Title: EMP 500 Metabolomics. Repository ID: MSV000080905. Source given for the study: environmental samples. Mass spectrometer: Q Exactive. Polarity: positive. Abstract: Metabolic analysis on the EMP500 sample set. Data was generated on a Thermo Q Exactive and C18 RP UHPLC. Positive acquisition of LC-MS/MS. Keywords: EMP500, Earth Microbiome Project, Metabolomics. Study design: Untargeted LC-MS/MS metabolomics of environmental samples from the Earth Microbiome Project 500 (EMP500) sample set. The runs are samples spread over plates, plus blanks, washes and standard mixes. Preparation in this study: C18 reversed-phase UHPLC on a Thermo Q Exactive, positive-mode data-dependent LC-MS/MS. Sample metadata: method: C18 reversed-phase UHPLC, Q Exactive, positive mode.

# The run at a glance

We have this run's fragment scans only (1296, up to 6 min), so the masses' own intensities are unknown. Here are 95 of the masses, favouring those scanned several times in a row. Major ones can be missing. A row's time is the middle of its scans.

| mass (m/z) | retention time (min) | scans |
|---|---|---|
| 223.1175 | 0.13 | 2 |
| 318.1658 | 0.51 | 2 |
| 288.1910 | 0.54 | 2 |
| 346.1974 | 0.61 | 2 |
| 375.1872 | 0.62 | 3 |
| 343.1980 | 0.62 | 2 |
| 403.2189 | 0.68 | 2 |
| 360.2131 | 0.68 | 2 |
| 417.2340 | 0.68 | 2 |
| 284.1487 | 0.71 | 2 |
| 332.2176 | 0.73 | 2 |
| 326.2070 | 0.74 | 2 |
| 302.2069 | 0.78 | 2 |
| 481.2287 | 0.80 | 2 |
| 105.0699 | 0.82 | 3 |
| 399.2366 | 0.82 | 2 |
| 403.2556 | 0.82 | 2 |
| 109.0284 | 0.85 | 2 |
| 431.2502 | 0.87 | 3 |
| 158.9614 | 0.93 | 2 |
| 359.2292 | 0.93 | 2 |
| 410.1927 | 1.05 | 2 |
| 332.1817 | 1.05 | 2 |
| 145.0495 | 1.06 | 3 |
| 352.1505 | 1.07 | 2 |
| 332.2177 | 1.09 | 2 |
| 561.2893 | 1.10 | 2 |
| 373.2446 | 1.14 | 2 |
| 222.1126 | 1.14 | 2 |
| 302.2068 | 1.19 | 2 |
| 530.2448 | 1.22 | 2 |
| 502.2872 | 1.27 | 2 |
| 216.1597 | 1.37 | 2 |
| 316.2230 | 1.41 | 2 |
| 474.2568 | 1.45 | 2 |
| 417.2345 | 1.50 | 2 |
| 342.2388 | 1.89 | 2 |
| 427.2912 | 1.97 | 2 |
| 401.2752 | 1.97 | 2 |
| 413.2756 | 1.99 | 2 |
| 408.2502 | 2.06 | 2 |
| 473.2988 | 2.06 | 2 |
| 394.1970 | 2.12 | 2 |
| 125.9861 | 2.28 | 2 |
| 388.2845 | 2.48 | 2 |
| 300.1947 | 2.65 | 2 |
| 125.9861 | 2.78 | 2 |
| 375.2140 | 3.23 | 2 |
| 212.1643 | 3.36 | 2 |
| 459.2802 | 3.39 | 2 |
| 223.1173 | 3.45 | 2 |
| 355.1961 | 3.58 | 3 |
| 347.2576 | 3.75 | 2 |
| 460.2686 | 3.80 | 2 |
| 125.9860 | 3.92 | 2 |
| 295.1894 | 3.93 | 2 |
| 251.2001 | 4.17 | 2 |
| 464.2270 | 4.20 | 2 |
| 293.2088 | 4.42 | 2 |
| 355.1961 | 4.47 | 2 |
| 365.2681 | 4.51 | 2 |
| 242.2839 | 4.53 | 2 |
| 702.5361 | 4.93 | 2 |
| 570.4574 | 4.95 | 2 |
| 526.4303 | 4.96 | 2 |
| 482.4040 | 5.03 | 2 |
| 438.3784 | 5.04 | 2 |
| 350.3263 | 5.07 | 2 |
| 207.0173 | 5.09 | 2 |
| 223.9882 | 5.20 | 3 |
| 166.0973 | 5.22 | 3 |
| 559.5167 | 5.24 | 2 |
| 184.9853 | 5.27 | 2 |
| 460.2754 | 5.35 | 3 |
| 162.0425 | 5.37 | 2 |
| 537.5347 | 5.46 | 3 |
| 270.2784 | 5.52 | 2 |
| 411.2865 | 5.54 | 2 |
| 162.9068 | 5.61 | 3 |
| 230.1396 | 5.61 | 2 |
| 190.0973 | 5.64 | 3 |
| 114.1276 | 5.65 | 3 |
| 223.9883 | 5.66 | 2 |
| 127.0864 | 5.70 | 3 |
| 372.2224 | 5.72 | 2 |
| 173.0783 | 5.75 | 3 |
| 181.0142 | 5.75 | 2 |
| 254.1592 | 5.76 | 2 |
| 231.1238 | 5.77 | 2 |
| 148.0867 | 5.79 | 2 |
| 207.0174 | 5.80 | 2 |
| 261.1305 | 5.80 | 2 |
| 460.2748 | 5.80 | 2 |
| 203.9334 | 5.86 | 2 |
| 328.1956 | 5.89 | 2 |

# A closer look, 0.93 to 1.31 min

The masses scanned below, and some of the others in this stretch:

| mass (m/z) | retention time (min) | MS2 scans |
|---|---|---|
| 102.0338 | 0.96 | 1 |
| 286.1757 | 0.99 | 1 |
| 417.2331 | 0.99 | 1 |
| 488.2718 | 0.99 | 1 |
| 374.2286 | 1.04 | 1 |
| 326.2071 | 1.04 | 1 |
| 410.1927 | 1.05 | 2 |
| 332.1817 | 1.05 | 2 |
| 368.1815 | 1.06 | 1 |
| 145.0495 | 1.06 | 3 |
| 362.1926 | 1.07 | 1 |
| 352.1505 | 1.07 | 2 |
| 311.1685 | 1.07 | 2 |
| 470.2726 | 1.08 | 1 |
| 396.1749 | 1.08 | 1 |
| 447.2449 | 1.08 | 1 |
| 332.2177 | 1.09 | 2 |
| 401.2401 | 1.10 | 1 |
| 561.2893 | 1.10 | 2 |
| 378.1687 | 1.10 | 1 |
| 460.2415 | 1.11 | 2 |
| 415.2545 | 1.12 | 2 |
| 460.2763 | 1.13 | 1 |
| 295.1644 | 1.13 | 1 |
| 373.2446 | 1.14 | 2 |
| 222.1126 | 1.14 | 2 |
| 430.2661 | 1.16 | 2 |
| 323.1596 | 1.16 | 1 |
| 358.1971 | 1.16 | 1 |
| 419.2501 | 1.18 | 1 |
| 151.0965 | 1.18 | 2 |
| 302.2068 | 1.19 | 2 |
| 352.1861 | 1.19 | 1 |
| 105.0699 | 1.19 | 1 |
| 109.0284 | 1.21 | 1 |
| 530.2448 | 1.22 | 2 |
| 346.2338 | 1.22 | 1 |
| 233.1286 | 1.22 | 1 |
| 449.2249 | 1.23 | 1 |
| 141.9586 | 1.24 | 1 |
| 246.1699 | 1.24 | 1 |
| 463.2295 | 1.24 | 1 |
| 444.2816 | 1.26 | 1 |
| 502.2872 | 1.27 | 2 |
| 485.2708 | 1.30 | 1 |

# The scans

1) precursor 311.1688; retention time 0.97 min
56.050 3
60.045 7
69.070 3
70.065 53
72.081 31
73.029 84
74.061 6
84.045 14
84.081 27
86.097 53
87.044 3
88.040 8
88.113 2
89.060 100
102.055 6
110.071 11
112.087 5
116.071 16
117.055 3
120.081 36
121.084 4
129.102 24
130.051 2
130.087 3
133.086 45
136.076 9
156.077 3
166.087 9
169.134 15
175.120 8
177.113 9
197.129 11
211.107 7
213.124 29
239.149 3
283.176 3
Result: Low-mass fragments fit 169.134 C9H17N2O+, 133.086 C6H13O3+, 129.102 C6H13N2O+, 116.071 C5H10NO2+, 112.087 C5H10N3+, 110.071 C5H8N3+, 102.055 C4H8NO2+, 89.060 C4H9O2+, 88.040 C3H6NO2+, 86.097 C5H12N+, 84.081 C5H10N+, 84.045 C4H6NO+, 74.061 C3H8NO+, 73.029 C3H5O2+, 72.081 C4H10N+, 70.065 C4H8N+.

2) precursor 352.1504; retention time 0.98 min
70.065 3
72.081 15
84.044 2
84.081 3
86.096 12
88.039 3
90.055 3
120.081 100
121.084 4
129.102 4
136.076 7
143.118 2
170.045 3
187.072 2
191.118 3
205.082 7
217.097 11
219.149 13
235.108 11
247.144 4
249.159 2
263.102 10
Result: [M+H]+ of C16H21N3O6; a weak lead is Phe-Asp-Ala, CC(NC(=O)C(CC(=O)O)NC(=O)C(N)Cc1ccccc1)C(=O)O or something close to it. Confidence 0.52.
Fragment ions: 72.081 C4H10N+; 86.096 C5H12N+; 120.081 C8H10N+; 136.076 C8H10NO+; 205.082 C7H13N2O5+; 217.097 C12H13N2O2+; 219.149 C13H19N2O+; 235.108 C12H15N2O3+; 263.102 C13H15N2O4+ (C3H7NO2 lost)
Chance of each structure for C16H21N3O6 [M+H]+: 35% Phe-Asp-Ala, CC(NC(=O)C(CC(=O)O)NC(=O)C(N)Cc1ccccc1)C(=O)O; 3% Phe-Ala-Asp, CC(NC(=O)C(N)Cc1ccccc1)C(=O)NC(CC(=O)O)C(=O)O; 62% none of these

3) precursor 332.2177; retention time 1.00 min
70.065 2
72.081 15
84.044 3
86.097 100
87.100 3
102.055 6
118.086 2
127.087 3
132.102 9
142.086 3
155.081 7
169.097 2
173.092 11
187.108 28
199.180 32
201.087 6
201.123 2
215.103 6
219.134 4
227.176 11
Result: [M+H]+ of C15H29N3O5; a weak lead is Leu-Ile-Ser, CCC(C)C(NC(=O)C(N)CC(C)C)C(=O)NC(CO)C(=O)O or something close to it. Confidence 0.51.
Fragment ions: 72.081 C4H10N+; 86.097 C5H12N+; 102.055 C4H8NO2+; 132.102 C6H14NO2+; 155.081 C7H11N2O2+; 173.092 C7H13N2O3+; 187.108 C8H15N2O3+; 199.180 C11H23N2O+; 201.087 C8H13N2O4+; 215.103 C9H15N2O4+; 219.134 C9H19N2O4+; 227.176 C12H23N2O2+

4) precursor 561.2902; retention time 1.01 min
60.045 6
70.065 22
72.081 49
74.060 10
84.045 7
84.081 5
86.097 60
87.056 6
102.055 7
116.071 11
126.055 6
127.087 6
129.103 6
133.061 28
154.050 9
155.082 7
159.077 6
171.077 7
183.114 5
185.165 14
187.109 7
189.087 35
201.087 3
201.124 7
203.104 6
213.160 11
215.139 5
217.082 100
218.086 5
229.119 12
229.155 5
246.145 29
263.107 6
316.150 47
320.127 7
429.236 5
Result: Low-mass fragments fit 171.077 C7H11N2O3+, 155.082 C7H11N2O2+, 154.050 C7H8NO3+, 129.103 C6H13N2O+, 127.087 C6H11N2O+, 126.055 C6H8NO2+, 116.071 C5H10NO2+, 102.055 C4H8NO2+, 87.056 C3H7N2O+, 86.097 C5H12N+, 84.045 C4H6NO+, 74.060 C3H8NO+, 72.081 C4H10N+, 70.065 C4H8N+.

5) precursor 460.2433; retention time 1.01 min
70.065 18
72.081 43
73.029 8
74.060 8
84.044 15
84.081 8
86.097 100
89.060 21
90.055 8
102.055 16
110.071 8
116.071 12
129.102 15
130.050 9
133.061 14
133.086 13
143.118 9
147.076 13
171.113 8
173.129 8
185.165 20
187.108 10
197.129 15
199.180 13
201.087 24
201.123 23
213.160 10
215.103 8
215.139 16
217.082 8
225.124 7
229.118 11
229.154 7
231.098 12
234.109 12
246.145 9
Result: Tentative formulas, best first: C24H34N3O6+ 0.73. If right, neutral C24H33N3O6, [M+H]+. If C24H34N3O6+: peaks explained: 246.145 C10H20N3O4+, 234.109 C8H16N3O5+, 231.098 C9H15N2O5+, 229.154 C11H21N2O3+, 229.118 C10H17N2O4+, 225.124 C11H17N2O3+, 217.082 C8H13N2O5+, 215.139 C10H19N2O3+, 215.103 C9H15N2O4+, 213.160 C11H21N2O2+, 201.123 C9H17N2O3+, 201.087 C8H13N2O4+, 199.180 C11H23N2O+, 197.129 C10H17N2O2+, 187.108 C8H15N2O3+, 185.165 C10H21N2O+, 173.129 C8H17N2O2+, 171.113 C8H15N2O2+, 147.076 C5H11N2O3+, 143.118 C7H15N2O+, 133.061 C4H9N2O3+, 130.050 C5H8NO3+, 129.102 C6H13N2O+, 116.071 C5H10NO2+, 110.071 C5H8N3+, 102.055 C4H8NO2+, 90.055 C3H8NO2+, 86.097 C5H12N+, 84.081 C5H10N+, 84.044 C4H6NO+, 74.060 C3H8NO+, 73.029 C3H5O2+, 72.081 C4H10N+, 70.065 C4H8N+.

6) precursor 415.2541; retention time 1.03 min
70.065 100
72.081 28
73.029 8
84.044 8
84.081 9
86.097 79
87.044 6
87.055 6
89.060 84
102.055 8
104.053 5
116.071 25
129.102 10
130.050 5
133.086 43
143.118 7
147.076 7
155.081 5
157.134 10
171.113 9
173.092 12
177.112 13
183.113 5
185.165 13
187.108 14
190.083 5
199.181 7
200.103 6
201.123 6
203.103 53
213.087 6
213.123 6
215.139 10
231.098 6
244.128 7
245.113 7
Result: Likely formula C19H34N4O6 ([M+H]+, ion C19H35N4O6+). Confidence 0.96. Likely class: Polypeptides.
Fragment ions: 70.065 C4H8N+; 72.081 C4H10N+; 73.029 C3H5O2+; 84.044 C4H6NO+; 84.081 C5H10N+; 86.097 C5H12N+; 87.044 C4H7O2+; 87.055 C3H7N2O+; 89.060 C4H9O2+; 102.055 C4H8NO2+; 116.071 C5H10NO2+; 129.102 C6H13N2O+; 130.050 C5H8NO3+; 133.086 C6H13O3+; 143.118 C7H15N2O+; 147.076 C5H11N2O3+; 155.081 C7H11N2O2+; 157.134 C8H17N2O+; 171.113 C8H15N2O2+; 173.092 C7H13N2O3+; 177.112 C8H17O4+; 183.113 C9H15N2O2+; 185.165 C10H21N2O+; 187.108 C8H15N2O3+; 190.083 C6H12N3O4+; 199.181 C11H23N2O+; 200.103 C8H14N3O3+; 201.123 C9H17N2O3+; 203.103 C8H15N2O4+; 213.087 C9H13N2O4+; 213.123 C10H17N2O3+; 215.139 C10H19N2O3+; 231.098 C9H15N2O5+; 244.128 C10H18N3O4+; 245.113 C10H17N2O5+

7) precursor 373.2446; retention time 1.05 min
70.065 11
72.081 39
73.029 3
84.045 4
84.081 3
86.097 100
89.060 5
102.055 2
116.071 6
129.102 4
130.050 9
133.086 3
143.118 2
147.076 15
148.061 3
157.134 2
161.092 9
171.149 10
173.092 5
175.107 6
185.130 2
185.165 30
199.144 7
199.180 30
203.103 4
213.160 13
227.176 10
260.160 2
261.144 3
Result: Likely formula C17H32N4O5 ([M+H]+, ion C17H33N4O5+). Confidence 0.95.
Fragment ions: 70.065 C4H8N+; 72.081 C4H10N+; 84.045 C4H6NO+; 86.097 C5H12N+; 116.071 C5H10NO2+; 129.102 C6H13N2O+; 130.050 C5H8NO3+; 147.076 C5H11N2O3+; 161.092 C6H13N2O3+; 171.149 C9H19N2O+; 173.092 C7H13N2O3+; 175.107 C7H15N2O3+; 185.165 C10H21N2O+; 199.144 C10H19N2O2+; 199.180 C11H23N2O+; 213.160 C11H21N2O2+; 227.176 C12H23N2O2+
Chance of each structure for C17H32N4O5 [M+H]+: 15% CCC(C)C(NC(=O)C(N)C(C)C)C(=O)NC(C)C(=O)NC(C)C(=O)O (in silico); 85% none of these

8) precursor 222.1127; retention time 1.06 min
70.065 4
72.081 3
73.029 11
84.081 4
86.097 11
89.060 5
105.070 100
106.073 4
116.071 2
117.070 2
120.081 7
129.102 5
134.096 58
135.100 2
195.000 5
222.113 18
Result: Likely formula C12H15NO3 ([M+H]+, ion C12H16NO3+). Confidence 0.94.
Fragment ions: 70.065 C4H8N+; 73.029 C3H5O2+; 86.097 C5H12N+; 105.070 C8H9+; 120.081 C8H10N+; 134.096 C9H12N+ (C3H4O3 lost); 222.113 C12H16NO3+ precursor

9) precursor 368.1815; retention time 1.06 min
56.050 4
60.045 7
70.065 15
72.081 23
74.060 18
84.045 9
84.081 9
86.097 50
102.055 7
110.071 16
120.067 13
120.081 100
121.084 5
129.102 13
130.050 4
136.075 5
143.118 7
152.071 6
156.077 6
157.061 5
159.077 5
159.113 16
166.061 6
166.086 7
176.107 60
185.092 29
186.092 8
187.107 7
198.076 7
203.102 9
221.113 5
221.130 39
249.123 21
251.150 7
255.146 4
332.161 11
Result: Mass differences fit 2 H2O to 332.161. Tentative formulas, best first: C17H26N3O6+ 0.81. If right, neutral C17H25N3O6, [M+H]+. If C17H26N3O6+: fragments: 332.161 C17H22N3O4+, 249.123 C13H17N2O3+, 221.113 C8H17N2O5+, 203.102 C8H15N2O4+, 198.076 C9H12NO4+, 187.107 C8H15N2O3+, 186.092 C12H12NO+, 185.092 C8H13N2O3+, 176.107 C11H14NO+, 166.086 C9H12NO2+, 166.061 C7H8N3O2+, 159.113 C7H15N2O2+, 159.077 C6H11N2O3+, 157.061 C6H9N2O3+, 156.077 C6H10N3O2+, 152.071 C8H10NO2+, 143.118 C7H15N2O+, 136.075 C8H10NO+, 130.050 C5H8NO3+, 129.102 C6H13N2O+, 120.081 C8H10N+, 110.071 C5H8N3+, 102.055 C4H8NO2+, 86.097 C5H12N+, 84.081 C5H10N+, 84.045 C4H6NO+, 74.060 C3H8NO+, 72.081 C4H10N+, 70.065 C4H8N+, 60.045 C2H6NO+, 56.050 C3H6N+.

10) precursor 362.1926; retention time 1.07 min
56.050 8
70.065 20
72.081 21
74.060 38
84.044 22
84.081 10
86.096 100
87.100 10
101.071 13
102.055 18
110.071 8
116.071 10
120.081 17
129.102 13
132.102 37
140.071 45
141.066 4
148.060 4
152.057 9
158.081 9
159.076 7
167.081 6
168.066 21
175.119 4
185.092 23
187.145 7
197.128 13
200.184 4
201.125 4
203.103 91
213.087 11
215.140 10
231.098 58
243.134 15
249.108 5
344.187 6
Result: Likely formula C15H27N3O7 ([M+H]+, ion C15H28N3O7+). Confidence 0.98.
Fragment ions: 56.050 C3H6N+; 70.065 C4H8N+; 72.081 C4H10N+; 74.060 C3H8NO+; 84.044 C4H6NO+; 84.081 C5H10N+; 86.096 C5H12N+; 101.071 C4H9N2O+; 102.055 C4H8NO2+; 110.071 C5H8N3+; 116.071 C5H10NO2+; 120.081 C8H10N+; 129.102 C6H13N2O+; 132.102 C6H14NO2+; 140.071 C7H10NO2+; 148.060 C5H10NO4+; 158.081 C7H12NO3+; 159.076 C6H11N2O3+; 167.081 C8H11N2O2+; 168.066 C8H10NO3+; 185.092 C8H13N2O3+; 187.145 C9H19N2O2+; 197.128 C10H17N2O2+; 203.103 C8H15N2O4+; 213.087 C9H13N2O4+; 231.098 C9H15N2O5+; 243.134 C11H19N2O4+; 249.108 C9H17N2O6+
Chance of each structure for C15H27N3O7 [M+H]+: 25% Thr-Glu-Leu, CC(C)CC(NC(=O)C(CCC(=O)O)NC(=O)C(N)C(C)O)C(=O)O; 9% Thr-Glu-Ile, CCC(C)C(NC(=O)C(CCC(=O)O)NC(=O)C(N)C(C)O)C(=O)O; 66% none of these

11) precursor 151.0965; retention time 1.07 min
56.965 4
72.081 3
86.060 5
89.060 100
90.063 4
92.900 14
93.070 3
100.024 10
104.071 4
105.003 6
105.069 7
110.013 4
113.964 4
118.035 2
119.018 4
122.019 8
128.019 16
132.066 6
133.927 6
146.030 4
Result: Likely Triethylene glycol, OCCOCCOCCO (C6H14O4, [M+H]+). Confidence 0.80.
Fragment ions: 89.060 C4H9O2+ (*CCOCCO)
Chance of each structure for C6H14O4 [M+H]+: 80% Triethylene glycol, OCCOCCOCCO; 20% none of these

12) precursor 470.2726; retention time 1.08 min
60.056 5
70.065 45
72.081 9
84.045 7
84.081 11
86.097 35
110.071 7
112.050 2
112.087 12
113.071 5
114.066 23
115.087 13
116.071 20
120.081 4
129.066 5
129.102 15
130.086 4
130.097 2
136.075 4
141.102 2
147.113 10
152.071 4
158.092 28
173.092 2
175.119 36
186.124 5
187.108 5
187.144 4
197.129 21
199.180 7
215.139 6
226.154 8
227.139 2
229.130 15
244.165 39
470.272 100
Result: Low-mass fragments fit 158.092 C6H12N3O2+, 152.071 C8H10NO2+, 147.113 C6H15N2O2+, 136.075 C8H10NO+, 130.086 C6H12NO2+, 129.102 C6H13N2O+, 129.066 C5H9N2O2+, 120.081 C8H10N+, 116.071 C5H10NO2+, 115.087 C5H11N2O+, 114.066 C4H8N3O+, 113.071 C5H9N2O+, 112.087 C5H10N3+, 110.071 C5H8N3+, 86.097 C5H12N+, 84.081 C5H10N+, 84.045 C4H6NO+, 72.081 C4H10N+, 70.065 C4H8N+.

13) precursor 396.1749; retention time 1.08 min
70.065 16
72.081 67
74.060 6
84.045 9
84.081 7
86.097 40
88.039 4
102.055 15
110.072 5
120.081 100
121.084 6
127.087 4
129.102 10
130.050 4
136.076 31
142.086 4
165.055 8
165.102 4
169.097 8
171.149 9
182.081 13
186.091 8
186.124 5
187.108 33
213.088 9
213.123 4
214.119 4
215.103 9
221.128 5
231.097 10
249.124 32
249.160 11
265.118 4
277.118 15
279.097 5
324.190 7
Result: [M+H]+ of C18H25N3O7; a weak lead is Asp-Val-Tyr, CC(C)C(NC(=O)C(N)CC(=O)O)C(=O)NC(Cc1ccc(O)cc1)C(=O)O or something close to it. Confidence 0.57.
Fragment ions: 70.065 C4H8N+; 72.081 C4H10N+; 74.060 C3H8NO+; 84.045 C4H6NO+; 84.081 C5H10N+; 86.097 C5H12N+; 102.055 C4H8NO2+; 110.072 C5H8N3+; 120.081 C8H10N+; 129.102 C6H13N2O+; 130.050 C5H8NO3+; 136.076 C8H10NO+; 165.055 C9H9O3+; 169.097 C8H13N2O2+; 171.149 C9H19N2O+; 182.081 C9H12NO3+; 186.091 C12H12NO+; 186.124 C8H16N3O2+; 187.108 C8H15N2O3+; 213.088 C9H13N2O4+; 214.119 C9H16N3O3+; 215.103 C9H15N2O4+; 221.128 C12H17N2O2+; 231.097 C9H15N2O5+; 249.124 C13H17N2O3+; 249.160 C14H21N2O2+; 265.118 C13H17N2O4+; 277.118 C14H17N2O4+; 279.097 C13H15N2O5+

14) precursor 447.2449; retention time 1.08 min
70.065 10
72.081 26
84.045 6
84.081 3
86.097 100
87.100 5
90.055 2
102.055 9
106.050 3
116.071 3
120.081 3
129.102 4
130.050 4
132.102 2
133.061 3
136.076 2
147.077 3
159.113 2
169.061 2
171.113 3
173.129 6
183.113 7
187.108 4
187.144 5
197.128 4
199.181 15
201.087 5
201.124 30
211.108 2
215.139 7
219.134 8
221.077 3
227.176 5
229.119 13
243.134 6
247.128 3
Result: Likely formula C19H34N4O8 ([M+H]+, ion C19H35N4O8+). This scan alone may not settle the call. Confidence 0.71.
Fragment ions: 70.065 C4H8N+; 72.081 C4H10N+; 84.045 C4H6NO+; 86.097 C5H12N+; 102.055 C4H8NO2+; 129.102 C6H13N2O+; 173.129 C8H17N2O2+; 183.113 C9H15N2O2+; 187.108 C8H15N2O3+; 187.144 C9H19N2O2+; 199.181 C11H23N2O+; 201.087 C8H13N2O4+; 201.124 C9H17N2O3+; 215.139 C10H19N2O3+; 219.134 C9H19N2O4+; 227.176 C12H23N2O2+; 229.119 C10H17N2O4+; 243.134 C11H19N2O4+

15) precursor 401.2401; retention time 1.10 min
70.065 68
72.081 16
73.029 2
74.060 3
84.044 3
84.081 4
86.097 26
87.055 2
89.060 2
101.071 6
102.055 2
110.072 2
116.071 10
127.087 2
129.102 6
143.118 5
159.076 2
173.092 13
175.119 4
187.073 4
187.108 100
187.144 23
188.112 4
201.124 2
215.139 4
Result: Likely formula C18H32N4O6 ([M+H]+, ion C18H33N4O6+). Confidence 0.97.
Fragment ions: 70.065 C4H8N+; 72.081 C4H10N+; 84.081 C5H10N+; 86.097 C5H12N+; 101.071 C4H9N2O+; 116.071 C5H10NO2+; 129.102 C6H13N2O+; 143.118 C7H15N2O+; 173.092 C7H13N2O3+; 187.108 C8H15N2O3+; 187.144 C9H19N2O2+; 215.139 C10H19N2O3+
Chance of each structure for C18H32N4O6 [M+H]+: 8% CCC(C)C(NC(=O)C(N)C(C)O)C(=O)N1CCCC1C(=O)NC(C)C(=O)O (in silico); 6% CC(C)CC(NC(=O)C(N)C(C)O)C(=O)N1CCCC1C(=O)NC(C)C(=O)O (in silico); 86% none of these

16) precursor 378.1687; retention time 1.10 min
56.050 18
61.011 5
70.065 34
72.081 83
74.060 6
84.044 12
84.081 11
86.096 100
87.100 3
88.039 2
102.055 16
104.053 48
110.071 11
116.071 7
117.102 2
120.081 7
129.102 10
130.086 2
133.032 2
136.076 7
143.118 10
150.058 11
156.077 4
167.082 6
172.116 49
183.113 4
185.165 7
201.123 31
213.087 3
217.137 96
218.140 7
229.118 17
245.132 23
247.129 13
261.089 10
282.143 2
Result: Best ion formula, uncertain: C15H28N3O6S+. Confidence 0.69.
Fragment ions: 56.050 C3H6N+; 61.011 C2H5S+; 70.065 C4H8N+; 72.081 C4H10N+; 74.060 C3H8NO+; 84.044 C4H6NO+; 84.081 C5H10N+; 86.096 C5H12N+; 102.055 C4H8NO2+; 104.053 C4H10NS+; 110.071 C5H8N3+; 116.071 C5H10NO2+; 120.081 C8H10N+; 129.102 C6H13N2O+; 136.076 C8H10NO+; 143.118 C7H15N2O+; 150.058 C5H12NO2S+; 156.077 C6H10N3O2+; 167.082 C8H11N2O2+; 172.116 C9H18NS+; 183.113 C9H15N2O2+; 185.165 C10H21N2O+; 201.123 C9H17N2O3+; 217.137 C10H21N2OS+; 229.118 C10H17N2O4+; 245.132 C11H21N2O2S+; 247.129 C10H19N2O5+; 261.089 C10H17N2O4S+

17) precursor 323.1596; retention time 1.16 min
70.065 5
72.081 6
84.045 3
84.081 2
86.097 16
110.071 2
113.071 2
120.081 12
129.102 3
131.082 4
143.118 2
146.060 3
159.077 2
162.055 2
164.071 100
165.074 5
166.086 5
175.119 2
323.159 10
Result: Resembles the [M+H]+ spectrum of H-Tyr-Leu-OH (CC(C)CC(NC(=O)C(N)Cc1ccc(O)cc1)C(=O)O, m/z 295.1652); the precursor differs by +CO. Formula C16H22N2O5, [M+H]+. Treat the relationship as a lead only.
Fragment ions: 70.065 C4H8N+; 72.081 C4H10N+; 84.045 C4H6NO+; 84.081 C5H10N+; 86.097 C5H12N+; 120.081 C8H10N+; 129.102 C6H13N2O+; 164.071 C9H10NO2+; 166.086 C9H12NO2+; 323.159 C16H23N2O5+ precursor

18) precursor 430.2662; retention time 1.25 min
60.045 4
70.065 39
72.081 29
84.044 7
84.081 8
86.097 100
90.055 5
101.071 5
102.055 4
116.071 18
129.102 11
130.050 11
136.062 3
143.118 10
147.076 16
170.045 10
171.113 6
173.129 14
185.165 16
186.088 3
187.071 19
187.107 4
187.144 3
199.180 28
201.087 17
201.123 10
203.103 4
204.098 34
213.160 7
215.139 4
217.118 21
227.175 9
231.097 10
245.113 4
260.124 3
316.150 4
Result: Likely formula C19H35N5O6 ([M+H]+, ion C19H36N5O6+). Confidence 0.92.
Fragment ions: 60.045 C2H6NO+; 70.065 C4H8N+; 72.081 C4H10N+; 84.044 C4H6NO+; 84.081 C5H10N+; 86.097 C5H12N+; 90.055 C3H8NO2+; 101.071 C4H9N2O+; 102.055 C4H8NO2+; 116.071 C5H10NO2+; 129.102 C6H13N2O+; 130.050 C5H8NO3+; 143.118 C7H15N2O+; 147.076 C5H11N2O3+; 170.045 C7H8NO4+; 171.113 C8H15N2O2+; 173.129 C8H17N2O2+; 185.165 C10H21N2O+; 187.071 C7H11N2O4+; 199.180 C11H23N2O+; 201.087 C8H13N2O4+; 201.123 C9H17N2O3+; 203.103 C8H15N2O4+; 204.098 C7H14N3O4+; 213.160 C11H21N2O2+; 217.118 C9H17N2O4+; 227.175 C12H23N2O2+; 231.097 C9H15N2O5+; 316.150 C13H22N3O6+

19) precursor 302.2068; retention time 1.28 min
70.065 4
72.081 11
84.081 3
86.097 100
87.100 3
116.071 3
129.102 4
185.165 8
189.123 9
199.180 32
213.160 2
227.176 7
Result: Likely formula C14H27N3O4 ([M+H]+, ion C14H28N3O4+). Confidence 0.98.
Fragment ions: 70.065 C4H8N+; 72.081 C4H10N+; 86.097 C5H12N+; 185.165 C10H21N2O+; 189.123 C8H17N2O3+; 199.180 C11H23N2O+; 227.176 C12H23N2O2+ (C2H5NO2 lost)

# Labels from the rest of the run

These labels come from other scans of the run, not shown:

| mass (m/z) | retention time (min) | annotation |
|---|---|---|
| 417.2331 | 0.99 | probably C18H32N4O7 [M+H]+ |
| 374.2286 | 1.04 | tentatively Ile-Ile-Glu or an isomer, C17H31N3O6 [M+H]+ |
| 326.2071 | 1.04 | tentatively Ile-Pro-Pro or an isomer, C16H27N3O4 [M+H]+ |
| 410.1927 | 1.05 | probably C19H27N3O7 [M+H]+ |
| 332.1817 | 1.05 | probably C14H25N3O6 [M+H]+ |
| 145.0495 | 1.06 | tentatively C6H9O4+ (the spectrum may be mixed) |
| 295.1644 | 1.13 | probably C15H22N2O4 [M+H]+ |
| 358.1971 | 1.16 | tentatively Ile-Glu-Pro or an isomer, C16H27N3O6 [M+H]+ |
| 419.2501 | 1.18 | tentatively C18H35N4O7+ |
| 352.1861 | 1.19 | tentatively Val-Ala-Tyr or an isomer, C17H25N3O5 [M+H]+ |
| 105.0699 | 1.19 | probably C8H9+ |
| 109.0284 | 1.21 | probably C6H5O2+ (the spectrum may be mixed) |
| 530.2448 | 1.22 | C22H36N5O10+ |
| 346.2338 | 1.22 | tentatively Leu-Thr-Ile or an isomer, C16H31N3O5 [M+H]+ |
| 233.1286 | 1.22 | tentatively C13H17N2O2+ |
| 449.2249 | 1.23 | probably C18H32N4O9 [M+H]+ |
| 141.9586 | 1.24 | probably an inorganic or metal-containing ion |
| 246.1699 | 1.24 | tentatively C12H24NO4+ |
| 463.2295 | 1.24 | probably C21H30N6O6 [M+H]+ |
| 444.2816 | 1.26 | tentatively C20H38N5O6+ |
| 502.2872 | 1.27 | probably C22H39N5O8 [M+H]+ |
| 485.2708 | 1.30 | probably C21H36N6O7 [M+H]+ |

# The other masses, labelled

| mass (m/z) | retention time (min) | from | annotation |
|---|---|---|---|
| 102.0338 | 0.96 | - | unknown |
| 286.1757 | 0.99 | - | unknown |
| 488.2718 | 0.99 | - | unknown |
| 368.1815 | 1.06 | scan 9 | unknown |
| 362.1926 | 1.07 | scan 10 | probably C15H27N3O7 [M+H]+ |
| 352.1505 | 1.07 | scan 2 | tentatively Phe-Asp-Ala or an isomer, C16H21N3O6 [M+H]+ |
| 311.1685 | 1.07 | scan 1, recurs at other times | unknown (perhaps background, or a peak's tail) |
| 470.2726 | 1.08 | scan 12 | unknown |
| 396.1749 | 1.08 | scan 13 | tentatively Asp-Val-Tyr or an isomer, C18H25N3O7 [M+H]+ |
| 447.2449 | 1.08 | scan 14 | probably C19H34N4O8 [M+H]+ |
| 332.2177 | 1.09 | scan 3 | tentatively Leu-Ile-Ser or an isomer, C15H29N3O5 [M+H]+ |
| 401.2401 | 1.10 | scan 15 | probably C18H32N4O6 [M+H]+ |
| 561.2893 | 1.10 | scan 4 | unknown |
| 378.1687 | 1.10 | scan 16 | tentatively C15H28N3O6S+ |
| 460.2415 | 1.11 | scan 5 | unknown |
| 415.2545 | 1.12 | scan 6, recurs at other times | probably C19H34N4O6 [M+H]+ (perhaps background, or a peak's tail) |
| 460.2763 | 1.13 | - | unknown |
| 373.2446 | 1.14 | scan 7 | probably C17H32N4O5 [M+H]+ |
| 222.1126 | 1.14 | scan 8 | probably C12H15NO3 [M+H]+ |
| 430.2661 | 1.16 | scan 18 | probably C19H35N5O6 [M+H]+ |
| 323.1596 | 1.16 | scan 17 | probably C16H22N2O5 [M+H]+ |
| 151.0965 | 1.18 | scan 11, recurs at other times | likely Triethylene glycol, C6H14O4 [M+H]+, usually a lab contaminant (perhaps background, or a peak's tail) |
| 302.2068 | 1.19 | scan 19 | probably C14H27N3O4 [M+H]+ |